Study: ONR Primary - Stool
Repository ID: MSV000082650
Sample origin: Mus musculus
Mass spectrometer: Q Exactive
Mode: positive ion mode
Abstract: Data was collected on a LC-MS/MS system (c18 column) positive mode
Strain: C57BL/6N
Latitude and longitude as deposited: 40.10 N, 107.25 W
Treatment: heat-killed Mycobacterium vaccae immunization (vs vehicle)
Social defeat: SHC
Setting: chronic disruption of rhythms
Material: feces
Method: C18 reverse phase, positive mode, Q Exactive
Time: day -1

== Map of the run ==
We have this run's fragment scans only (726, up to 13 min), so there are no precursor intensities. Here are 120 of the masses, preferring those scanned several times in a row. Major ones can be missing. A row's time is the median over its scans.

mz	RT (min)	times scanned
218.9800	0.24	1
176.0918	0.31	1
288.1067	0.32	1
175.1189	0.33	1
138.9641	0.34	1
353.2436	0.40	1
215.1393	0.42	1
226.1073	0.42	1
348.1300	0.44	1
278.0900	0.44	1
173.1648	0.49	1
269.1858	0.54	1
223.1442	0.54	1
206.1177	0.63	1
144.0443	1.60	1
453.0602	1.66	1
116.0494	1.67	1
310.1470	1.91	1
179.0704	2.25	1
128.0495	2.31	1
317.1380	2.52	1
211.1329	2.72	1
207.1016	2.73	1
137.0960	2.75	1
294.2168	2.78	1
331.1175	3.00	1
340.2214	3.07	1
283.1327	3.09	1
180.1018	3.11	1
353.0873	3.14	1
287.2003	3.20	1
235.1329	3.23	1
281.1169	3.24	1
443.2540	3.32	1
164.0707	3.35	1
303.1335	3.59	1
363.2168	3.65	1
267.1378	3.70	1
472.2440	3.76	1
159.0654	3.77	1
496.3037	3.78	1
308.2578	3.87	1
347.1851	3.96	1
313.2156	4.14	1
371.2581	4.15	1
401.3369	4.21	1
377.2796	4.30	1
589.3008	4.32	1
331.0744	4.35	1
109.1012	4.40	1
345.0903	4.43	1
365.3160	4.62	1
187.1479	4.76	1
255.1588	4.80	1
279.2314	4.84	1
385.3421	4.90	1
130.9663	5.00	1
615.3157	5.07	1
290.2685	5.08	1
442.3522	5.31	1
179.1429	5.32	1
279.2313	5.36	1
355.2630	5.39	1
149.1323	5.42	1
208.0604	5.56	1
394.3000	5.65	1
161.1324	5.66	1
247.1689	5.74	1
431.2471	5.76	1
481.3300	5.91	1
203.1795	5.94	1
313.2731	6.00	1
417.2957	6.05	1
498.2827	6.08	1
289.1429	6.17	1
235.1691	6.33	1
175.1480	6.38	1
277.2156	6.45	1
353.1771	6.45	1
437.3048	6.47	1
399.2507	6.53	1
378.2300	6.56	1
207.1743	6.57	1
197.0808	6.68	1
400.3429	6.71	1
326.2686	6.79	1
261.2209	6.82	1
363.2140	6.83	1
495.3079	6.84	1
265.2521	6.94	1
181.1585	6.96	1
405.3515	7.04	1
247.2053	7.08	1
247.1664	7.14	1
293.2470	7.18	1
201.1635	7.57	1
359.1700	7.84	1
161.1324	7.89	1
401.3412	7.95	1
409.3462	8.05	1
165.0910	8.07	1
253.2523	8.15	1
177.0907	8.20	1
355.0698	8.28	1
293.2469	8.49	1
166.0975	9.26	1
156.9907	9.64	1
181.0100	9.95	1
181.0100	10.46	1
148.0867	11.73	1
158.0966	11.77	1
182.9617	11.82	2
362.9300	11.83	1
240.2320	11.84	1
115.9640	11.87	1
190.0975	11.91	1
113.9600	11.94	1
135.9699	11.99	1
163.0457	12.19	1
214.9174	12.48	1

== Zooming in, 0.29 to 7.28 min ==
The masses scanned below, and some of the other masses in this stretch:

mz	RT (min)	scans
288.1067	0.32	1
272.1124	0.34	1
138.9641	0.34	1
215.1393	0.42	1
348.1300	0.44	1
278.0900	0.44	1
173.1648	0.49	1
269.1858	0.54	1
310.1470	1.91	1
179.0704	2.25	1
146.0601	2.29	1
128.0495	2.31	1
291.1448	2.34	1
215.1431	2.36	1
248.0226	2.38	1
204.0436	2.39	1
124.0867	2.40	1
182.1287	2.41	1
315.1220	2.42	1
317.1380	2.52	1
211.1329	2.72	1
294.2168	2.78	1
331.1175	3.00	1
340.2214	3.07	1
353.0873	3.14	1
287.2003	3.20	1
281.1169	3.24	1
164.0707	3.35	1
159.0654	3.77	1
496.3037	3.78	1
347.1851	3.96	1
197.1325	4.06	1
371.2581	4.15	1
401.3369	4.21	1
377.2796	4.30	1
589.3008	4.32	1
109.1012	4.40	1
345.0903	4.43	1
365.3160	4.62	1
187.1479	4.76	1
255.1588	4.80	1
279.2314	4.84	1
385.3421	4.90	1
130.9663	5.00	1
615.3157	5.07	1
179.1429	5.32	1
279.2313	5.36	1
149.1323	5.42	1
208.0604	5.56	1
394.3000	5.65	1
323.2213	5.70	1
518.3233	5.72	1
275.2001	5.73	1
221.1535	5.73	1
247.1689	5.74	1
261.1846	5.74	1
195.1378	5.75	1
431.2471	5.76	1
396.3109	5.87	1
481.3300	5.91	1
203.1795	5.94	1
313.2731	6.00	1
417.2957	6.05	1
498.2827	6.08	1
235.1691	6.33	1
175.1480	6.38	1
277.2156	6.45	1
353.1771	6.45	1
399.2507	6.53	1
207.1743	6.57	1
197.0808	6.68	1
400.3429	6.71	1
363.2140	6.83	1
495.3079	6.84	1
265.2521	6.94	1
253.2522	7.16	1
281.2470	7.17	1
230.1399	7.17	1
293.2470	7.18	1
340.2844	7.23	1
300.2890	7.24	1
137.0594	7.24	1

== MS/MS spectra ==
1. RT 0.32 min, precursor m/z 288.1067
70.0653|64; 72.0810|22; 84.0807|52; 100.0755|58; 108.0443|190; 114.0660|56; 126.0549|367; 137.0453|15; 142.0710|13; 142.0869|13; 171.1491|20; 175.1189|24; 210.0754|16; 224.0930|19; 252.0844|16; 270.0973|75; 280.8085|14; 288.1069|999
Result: C12H18NO7+ fits the precursor's mass; [M+H]+ of C12H17NO7. Structure not assigned.
Fragment ions: 70.0653 C4H8N+ | 72.0810 C4H10N+ | 84.0807 C5H10N+ | 100.0755 C5H10NO+ | 108.0443 C6H6NO+ | 126.0549 C6H8NO2+ | 210.0754 C10H12NO4+ | 270.0973 C12H16NO6+ | 288.1069 C12H18NO7+ precursor

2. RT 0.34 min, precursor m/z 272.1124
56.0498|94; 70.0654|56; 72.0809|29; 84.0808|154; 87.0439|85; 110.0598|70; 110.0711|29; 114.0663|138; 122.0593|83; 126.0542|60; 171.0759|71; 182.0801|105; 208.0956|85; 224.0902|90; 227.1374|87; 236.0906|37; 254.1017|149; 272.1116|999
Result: The ion is C12H18NO6+. This ion alone may not settle the call.
Fragment ions: 56.0498 C3H6N+ | 70.0654 C4H8N+ | 72.0809 C4H10N+ | 84.0808 C5H10N+ | 87.0439 C4H7O2+ | 110.0598 C6H8NO+ | 122.0593 C7H8NO+ | 126.0542 C6H8NO2+ | 254.1017 C12H16NO5+ | 272.1116 C12H18NO6+ precursor

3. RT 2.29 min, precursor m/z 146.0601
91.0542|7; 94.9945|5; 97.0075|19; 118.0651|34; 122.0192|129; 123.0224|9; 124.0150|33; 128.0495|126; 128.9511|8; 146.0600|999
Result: The ion is C9H8NO+.

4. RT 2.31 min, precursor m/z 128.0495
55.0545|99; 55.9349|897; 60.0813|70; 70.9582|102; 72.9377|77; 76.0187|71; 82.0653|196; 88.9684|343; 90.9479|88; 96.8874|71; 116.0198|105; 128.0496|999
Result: The ion is C9H6N+. This ion alone may not settle the call. Much of the strong signal is not assigned to this ion.

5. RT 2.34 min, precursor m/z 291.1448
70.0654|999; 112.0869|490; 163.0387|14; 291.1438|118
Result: Ion formula probably C14H19N4O3+. A better scan would help confirm this.
Fragment ions: 70.0654 C4H8N+ | 112.0869 C5H10N3+ | 291.1438 C14H19N4O3+ precursor

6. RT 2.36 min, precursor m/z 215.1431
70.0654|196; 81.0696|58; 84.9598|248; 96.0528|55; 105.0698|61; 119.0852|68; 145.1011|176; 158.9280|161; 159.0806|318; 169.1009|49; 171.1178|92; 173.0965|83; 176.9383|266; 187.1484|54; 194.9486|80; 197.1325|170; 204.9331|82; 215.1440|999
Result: Precursor loses H2O to 197.1325, CO to 187.1484, C3H6 to 173.0965, C4H8 to 159.0806. Low-mass fragments fit 169.1009 C13H13+, 145.1011 C11H13+, 119.0852 C9H11+, 105.0698 C8H9+, 81.0696 C6H9+. No confident formula. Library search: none.

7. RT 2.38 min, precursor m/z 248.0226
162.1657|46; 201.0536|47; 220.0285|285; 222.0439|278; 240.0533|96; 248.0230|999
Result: Reads as metal adduct ion.

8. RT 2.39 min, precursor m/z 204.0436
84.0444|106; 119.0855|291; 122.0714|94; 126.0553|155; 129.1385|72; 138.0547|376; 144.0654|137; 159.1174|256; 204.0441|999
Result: Low-mass fragments fit 144.0654 C6H10NO3+, 126.0553 C6H8NO2+, 122.0714 C6H8N3+, 84.0444 C4H6NO+. Possible markers: 84.0444 (glutamate or glutamine fragment). No confident formula. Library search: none.

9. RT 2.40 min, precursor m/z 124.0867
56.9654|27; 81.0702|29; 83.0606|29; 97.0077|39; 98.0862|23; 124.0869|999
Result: The ion is C6H10N3+.

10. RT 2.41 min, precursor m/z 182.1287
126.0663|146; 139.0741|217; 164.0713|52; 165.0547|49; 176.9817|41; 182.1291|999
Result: Likely formula C9H15N3O ([M+H]+, ion C9H16N3O+).
Fragment ions: 126.0663 C5H8N3O+ | 139.0741 C6H9N3O+• | 182.1291 C9H16N3O+ precursor
Chance of each structure for C9H15N3O [M+H]+: CC(C)C1CNc2[nH]n(C)c(=O)c21: 12% | none of these: 88%

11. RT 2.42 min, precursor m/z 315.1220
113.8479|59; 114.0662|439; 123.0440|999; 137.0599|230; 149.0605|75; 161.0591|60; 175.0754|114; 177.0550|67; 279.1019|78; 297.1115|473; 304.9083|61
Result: Ion formula probably C18H19O5+. This ion alone may not settle the call.
Fragment ions: 123.0440 C7H7O2+ | 137.0599 C8H9O2+ | 149.0605 C9H9O2+ | 161.0591 C10H9O2+ | 175.0754 C11H11O2+ | 177.0550 C10H9O3+ | 279.1019 C18H15O3+ | 297.1115 C18H17O4+

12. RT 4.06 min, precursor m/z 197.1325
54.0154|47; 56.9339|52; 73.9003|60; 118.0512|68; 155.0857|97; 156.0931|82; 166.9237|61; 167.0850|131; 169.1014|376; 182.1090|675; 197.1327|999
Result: The ion is C15H17+. May be an in-source fragment.
Fragment ions: 155.0857 C12H11+ | 156.0931 C12H12+• | 167.0850 C13H11+ | 169.1014 C13H13+ | 182.1090 C14H14+• | 197.1327 C15H17+ precursor

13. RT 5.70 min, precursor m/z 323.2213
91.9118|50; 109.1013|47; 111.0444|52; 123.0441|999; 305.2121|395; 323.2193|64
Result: Likely formula C19H30O4 ([M+H]+, ion C19H31O4+).
Fragment ions: 109.1013 C8H13+ | 111.0444 C6H7O2+ | 123.0441 C7H7O2+ | 305.2121 C19H29O3+ | 323.2193 C19H31O4+ precursor
Chance of each structure for C19H30O4 [M+H]+: O=C(O)CCCCCCCCCCCCc1ccc(O)c(O)c1 (in silico): 5% | 13-(3,5-dihydroxyphenyl)-12-hydroxytridecan-6-one, CCCCCC(=O)CCCCCC(O)Cc1cc(O)cc(O)c1: 3% | 1-(3,5-dihydroxyphenyl)-12-hydroxytridecan-2-one, CC(O)CCCCCCCCCC(=O)Cc1cc(O)cc(O)c1: 3% | none of these: 89%

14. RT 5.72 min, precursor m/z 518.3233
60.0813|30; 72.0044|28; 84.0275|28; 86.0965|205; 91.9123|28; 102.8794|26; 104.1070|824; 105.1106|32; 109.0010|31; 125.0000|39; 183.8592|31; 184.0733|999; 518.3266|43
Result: Lipid: LPC 18:3 (C26H48NO7P, [M+H]+). The chain is known only by its carbons and double bonds.
Fragment ions: 86.0965 C5H12N+ | 104.1070 C5H14NO+ | 184.0733 C5H15NO4P+ | 518.3266 C26H49NO7P+ precursor

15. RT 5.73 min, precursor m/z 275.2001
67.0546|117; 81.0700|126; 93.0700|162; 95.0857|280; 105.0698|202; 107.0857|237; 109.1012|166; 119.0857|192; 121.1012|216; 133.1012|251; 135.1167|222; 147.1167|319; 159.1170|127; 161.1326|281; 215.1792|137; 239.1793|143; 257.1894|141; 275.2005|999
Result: The ion is C18H27O2+. Likely class: Fatty Acyls.
Fragment ions: 67.0546 C5H7+ | 81.0700 C6H9+ | 93.0700 C7H9+ | 95.0857 C7H11+ | 105.0698 C8H9+ | 107.0857 C8H11+ | 109.1012 C8H13+ | 119.0857 C9H11+ | 121.1012 C9H13+ | 133.1012 C10H13+ | 135.1167 C10H15+ | 147.1167 C11H15+ | 159.1170 C12H15+ | 161.1326 C12H17+ | 215.1792 C16H23+ | 239.1793 C18H23+ | 257.1894 C18H25O+ | 275.2005 C18H27O2+ precursor

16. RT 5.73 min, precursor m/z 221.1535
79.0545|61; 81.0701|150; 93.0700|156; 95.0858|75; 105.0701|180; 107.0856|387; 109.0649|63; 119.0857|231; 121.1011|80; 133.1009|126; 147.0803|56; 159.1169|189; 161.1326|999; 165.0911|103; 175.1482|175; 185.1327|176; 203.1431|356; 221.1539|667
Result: The ion is C14H21O2+.
Fragment ions: 79.0545 C6H7+ | 81.0701 C6H9+ | 93.0700 C7H9+ | 95.0858 C7H11+ | 105.0701 C8H9+ | 107.0856 C8H11+ | 109.0649 C7H9O+ | 119.0857 C9H11+ | 121.1011 C9H13+ | 133.1009 C10H13+ | 147.0803 C10H11O+ | 159.1169 C12H15+ | 161.1326 C12H17+ | 165.0911 C10H13O2+ | 175.1482 C13H19+ | 185.1327 C14H17+ | 203.1431 C14H19O+ | 221.1539 C14H21O2+ precursor

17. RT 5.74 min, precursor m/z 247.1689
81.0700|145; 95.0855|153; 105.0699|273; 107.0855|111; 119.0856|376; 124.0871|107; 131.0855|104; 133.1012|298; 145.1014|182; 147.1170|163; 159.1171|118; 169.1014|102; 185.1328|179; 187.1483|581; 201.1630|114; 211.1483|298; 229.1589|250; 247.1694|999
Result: The ion is C16H23O2+. May be an in-source fragment.
Fragment ions: 81.0700 C6H9+ | 95.0855 C7H11+ | 105.0699 C8H9+ | 107.0855 C8H11+ | 119.0856 C9H11+ | 131.0855 C10H11+ | 133.1012 C10H13+ | 145.1014 C11H13+ | 147.1170 C11H15+ | 159.1171 C12H15+ | 169.1014 C13H13+ | 185.1328 C14H17+ | 187.1483 C14H19+ | 201.1630 C15H21+ | 211.1483 C16H19+ | 229.1589 C16H21O+ | 247.1694 C16H23O2+ precursor

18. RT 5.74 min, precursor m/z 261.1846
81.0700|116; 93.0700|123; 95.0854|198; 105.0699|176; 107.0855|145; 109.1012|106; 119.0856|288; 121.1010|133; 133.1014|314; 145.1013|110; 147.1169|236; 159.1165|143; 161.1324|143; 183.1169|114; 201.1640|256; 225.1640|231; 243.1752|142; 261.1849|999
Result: The ion is C17H25O2+. May be an in-source fragment.
Fragment ions: 81.0700 C6H9+ | 93.0700 C7H9+ | 95.0854 C7H11+ | 105.0699 C8H9+ | 107.0855 C8H11+ | 109.1012 C8H13+ | 119.0856 C9H11+ | 121.1010 C9H13+ | 133.1014 C10H13+ | 145.1013 C11H13+ | 147.1169 C11H15+ | 159.1165 C12H15+ | 161.1324 C12H17+ | 183.1169 C14H15+ | 201.1640 C15H21+ | 225.1640 C17H21+ | 243.1752 C17H23O+ | 261.1849 C17H25O2+ precursor

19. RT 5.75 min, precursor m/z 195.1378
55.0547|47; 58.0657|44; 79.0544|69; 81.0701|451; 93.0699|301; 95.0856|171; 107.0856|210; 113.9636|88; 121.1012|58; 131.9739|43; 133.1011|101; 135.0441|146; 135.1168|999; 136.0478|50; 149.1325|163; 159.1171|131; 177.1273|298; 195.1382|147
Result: Likely formula C12H18O2 ([M+H]+, ion C12H19O2+). Likely class: Lactones.
Fragment ions: 55.0547 C4H7+ | 79.0544 C6H7+ | 81.0701 C6H9+ | 93.0699 C7H9+ | 95.0856 C7H11+ | 107.0856 C8H11+ | 121.1012 C9H13+ | 133.1011 C10H13+ | 135.1168 C10H15+ | 149.1325 C11H17+ | 159.1171 C12H15+ | 177.1273 C12H17O+ | 195.1382 C12H19O2+ precursor

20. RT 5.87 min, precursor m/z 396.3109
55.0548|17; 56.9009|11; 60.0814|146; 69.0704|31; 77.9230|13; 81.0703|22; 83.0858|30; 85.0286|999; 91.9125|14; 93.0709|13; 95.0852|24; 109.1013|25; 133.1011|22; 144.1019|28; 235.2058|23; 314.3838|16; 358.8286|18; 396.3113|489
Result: The ion is C23H42NO4+. Likely class: Fatty Acyls.
Fragment ions: 60.0814 C3H10N+ | 85.0286 C4H5O2+ | 396.3113 C23H42NO4+ precursor

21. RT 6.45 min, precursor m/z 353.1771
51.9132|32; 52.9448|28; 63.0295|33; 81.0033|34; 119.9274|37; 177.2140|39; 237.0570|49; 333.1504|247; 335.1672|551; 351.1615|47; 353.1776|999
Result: Likely formula C20H21FN4O ([M+H]+, ion C20H22FN4O+).
Fragment ions: 237.0570 C13H6FN4+ | 335.1672 C20H20FN4+ | 353.1776 C20H22FN4O+ precursor

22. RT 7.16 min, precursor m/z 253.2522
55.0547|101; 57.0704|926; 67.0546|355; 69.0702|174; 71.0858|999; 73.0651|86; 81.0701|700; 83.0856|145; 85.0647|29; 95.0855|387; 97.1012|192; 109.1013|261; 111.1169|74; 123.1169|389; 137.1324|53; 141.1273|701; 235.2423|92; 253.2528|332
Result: The ion is C17H33O+. Likely class: Fatty Acyls.
Fragment ions: 55.0547 C4H7+ | 57.0704 C4H9+ | 67.0546 C5H7+ | 69.0702 C5H9+ | 71.0858 C5H11+ | 73.0651 C4H9O+ | 81.0701 C6H9+ | 83.0856 C6H11+ | 95.0855 C7H11+ | 97.1012 C7H13+ | 109.1013 C8H13+ | 111.1169 C8H15+ | 123.1169 C9H15+ | 137.1324 C10H17+ | 141.1273 C9H17O+ | 235.2423 C17H31+ | 253.2528 C17H33O+ precursor

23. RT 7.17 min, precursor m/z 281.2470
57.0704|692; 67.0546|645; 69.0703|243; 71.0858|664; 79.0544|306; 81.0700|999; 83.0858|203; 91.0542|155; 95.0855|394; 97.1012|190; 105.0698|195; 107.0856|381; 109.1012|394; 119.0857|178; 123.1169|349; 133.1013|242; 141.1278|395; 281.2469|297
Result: The ion is C18H33O2+. Likely class: Fatty Acyls.
Fragment ions: 57.0704 C4H9+ | 67.0546 C5H7+ | 69.0703 C5H9+ | 71.0858 C5H11+ | 79.0544 C6H7+ | 81.0700 C6H9+ | 83.0858 C6H11+ | 91.0542 C7H7+ | 95.0855 C7H11+ | 97.1012 C7H13+ | 105.0698 C8H9+ | 107.0856 C8H11+ | 109.1012 C8H13+ | 119.0857 C9H11+ | 123.1169 C9H15+ | 133.1013 C10H13+ | 141.1278 C9H17O+ | 281.2469 C18H33O2+ precursor

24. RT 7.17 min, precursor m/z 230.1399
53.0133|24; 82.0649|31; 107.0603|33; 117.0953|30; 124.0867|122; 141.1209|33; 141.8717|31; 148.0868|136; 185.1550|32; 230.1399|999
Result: The ion is C12H16N5+.
Fragment ions: 53.0133 C2HN2+ | 82.0649 C5H8N+ | 107.0603 C6H7N2+ | 124.0867 C6H10N3+ | 148.0868 C8H10N3+ | 230.1399 C12H16N5+ precursor

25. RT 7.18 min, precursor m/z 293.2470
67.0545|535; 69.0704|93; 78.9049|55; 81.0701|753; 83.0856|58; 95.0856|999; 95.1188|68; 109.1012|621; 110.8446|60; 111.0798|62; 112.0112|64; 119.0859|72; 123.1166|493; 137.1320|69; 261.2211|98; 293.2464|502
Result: The ion is C19H33O2+. Likely class: Fatty Acyls.
Fragment ions: 67.0545 C5H7+ | 69.0704 C5H9+ | 81.0701 C6H9+ | 83.0856 C6H11+ | 95.0856 C7H11+ | 109.1012 C8H13+ | 111.0798 C7H11O+ | 119.0859 C9H11+ | 123.1166 C9H15+ | 137.1320 C10H17+ | 261.2211 C18H29O+ | 293.2464 C19H33O2+ precursor

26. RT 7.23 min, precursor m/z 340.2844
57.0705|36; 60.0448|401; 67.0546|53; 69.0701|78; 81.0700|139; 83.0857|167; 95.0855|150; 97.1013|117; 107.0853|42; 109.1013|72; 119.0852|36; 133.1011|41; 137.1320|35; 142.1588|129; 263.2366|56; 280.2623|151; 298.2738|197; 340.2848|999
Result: The ion is C20H38NO3+.
Fragment ions: 57.0705 C4H9+ | 60.0448 C2H6NO+ | 67.0546 C5H7+ | 69.0701 C5H9+ | 81.0700 C6H9+ | 83.0857 C6H11+ | 95.0855 C7H11+ | 97.1013 C7H13+ | 107.0853 C8H11+ | 109.1013 C8H13+ | 119.0852 C9H11+ | 133.1011 C10H13+ | 137.1320 C10H17+ | 142.1588 C9H20N+ | 263.2366 C18H31O+ | 298.2738 C18H36NO2+ | 340.2848 C20H38NO3+ precursor

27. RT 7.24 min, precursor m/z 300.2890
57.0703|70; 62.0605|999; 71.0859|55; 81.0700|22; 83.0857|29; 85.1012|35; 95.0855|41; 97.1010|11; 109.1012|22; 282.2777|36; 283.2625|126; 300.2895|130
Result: Putatively Palmitoylethanolamide (C18H37NO2, [M+H]+): CCCCCCCCCCCCCCCC(=O)NCCO Chain isomers are possible. Class: Organic acids and derivatives / Carboximidic acids and derivatives.
Fragment ions: 57.0703 C4H9+ | 62.0605 C2H8NO+ | 71.0859 C5H11+ | 81.0700 C6H9+ | 83.0857 C6H11+ | 85.1012 C6H13+ | 95.0855 C7H11+ | 97.1010 C7H13+ | 109.1012 C8H13+ | 283.2625 C18H35O2+ | 300.2895 C18H38NO2+ precursor

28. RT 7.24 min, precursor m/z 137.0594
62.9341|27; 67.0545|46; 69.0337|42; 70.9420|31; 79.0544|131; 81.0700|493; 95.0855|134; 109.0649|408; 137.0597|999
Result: The ion is C8H9O2+.
Fragment ions: 67.0545 C5H7+ | 69.0337 C4H5O+ | 79.0544 C6H7+ | 81.0700 C6H9+ | 109.0649 C7H9O+ | 137.0597 C8H9O2+ precursor

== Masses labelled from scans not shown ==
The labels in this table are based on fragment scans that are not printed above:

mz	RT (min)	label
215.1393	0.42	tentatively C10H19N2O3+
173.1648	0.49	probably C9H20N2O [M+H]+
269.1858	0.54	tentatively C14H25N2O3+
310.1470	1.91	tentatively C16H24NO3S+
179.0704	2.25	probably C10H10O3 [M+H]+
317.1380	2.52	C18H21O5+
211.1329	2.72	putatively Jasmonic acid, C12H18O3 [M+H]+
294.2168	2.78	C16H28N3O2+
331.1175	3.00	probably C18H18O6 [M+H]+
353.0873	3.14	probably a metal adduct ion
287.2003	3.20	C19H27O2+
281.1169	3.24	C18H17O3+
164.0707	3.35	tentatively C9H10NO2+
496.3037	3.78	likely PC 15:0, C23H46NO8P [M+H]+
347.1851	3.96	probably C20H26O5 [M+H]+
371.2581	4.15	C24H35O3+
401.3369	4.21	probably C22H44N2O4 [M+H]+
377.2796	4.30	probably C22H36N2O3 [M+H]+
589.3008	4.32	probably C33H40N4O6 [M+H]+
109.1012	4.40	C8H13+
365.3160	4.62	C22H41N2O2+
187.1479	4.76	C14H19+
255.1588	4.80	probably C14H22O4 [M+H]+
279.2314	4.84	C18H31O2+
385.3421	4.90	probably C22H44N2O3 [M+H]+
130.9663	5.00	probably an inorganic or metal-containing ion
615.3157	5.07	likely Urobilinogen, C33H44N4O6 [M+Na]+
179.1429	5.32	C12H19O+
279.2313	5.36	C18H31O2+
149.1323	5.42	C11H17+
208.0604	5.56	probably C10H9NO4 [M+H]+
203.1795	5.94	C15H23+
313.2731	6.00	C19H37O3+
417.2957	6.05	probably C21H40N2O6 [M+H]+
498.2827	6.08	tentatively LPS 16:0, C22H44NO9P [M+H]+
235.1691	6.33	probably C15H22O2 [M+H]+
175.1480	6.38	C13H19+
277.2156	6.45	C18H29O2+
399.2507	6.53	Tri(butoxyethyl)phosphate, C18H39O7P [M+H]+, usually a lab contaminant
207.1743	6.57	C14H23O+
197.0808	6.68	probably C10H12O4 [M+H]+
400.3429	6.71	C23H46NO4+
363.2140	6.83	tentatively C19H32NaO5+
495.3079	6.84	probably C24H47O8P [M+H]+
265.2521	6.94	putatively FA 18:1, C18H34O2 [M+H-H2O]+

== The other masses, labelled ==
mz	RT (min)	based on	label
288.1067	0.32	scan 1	probably C12H17NO7 [M+H]+
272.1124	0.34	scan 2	probably C12H18NO6+
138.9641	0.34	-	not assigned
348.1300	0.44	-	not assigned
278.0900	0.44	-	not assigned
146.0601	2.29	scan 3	probably C9H8NO+
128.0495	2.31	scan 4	probably C9H6N+ (the spectrum may be mixed)
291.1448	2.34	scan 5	tentatively C14H19N4O3+
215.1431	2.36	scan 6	not assigned
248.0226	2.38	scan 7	probably a metal adduct ion
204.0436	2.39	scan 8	not assigned
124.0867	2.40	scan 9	probably C6H10N3+
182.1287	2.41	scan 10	probably C9H15N3O [M+H]+
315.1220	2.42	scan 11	tentatively C18H19O5+
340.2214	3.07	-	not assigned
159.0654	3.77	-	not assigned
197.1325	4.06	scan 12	C15H17+
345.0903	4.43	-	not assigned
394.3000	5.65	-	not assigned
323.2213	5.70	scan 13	probably C19H30O4 [M+H]+
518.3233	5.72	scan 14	LPC 18:3, C26H48NO7P [M+H]+
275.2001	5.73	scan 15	C18H27O2+
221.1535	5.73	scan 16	C14H21O2+
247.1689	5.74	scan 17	C16H23O2+
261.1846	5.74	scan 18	C17H25O2+
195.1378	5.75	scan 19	probably C12H18O2 [M+H]+
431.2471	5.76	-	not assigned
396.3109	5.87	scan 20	C23H42NO4+
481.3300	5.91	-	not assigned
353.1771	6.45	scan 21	probably C20H21FN4O [M+H]+
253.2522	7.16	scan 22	C17H33O+
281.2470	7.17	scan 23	C18H33O2+
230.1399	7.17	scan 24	C12H16N5+
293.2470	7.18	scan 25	C19H33O2+
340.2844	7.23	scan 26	C20H38NO3+
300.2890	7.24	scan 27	putatively Palmitoylethanolamide or an isomer, C18H37NO2 [M+H]+
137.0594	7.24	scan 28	C8H9O2+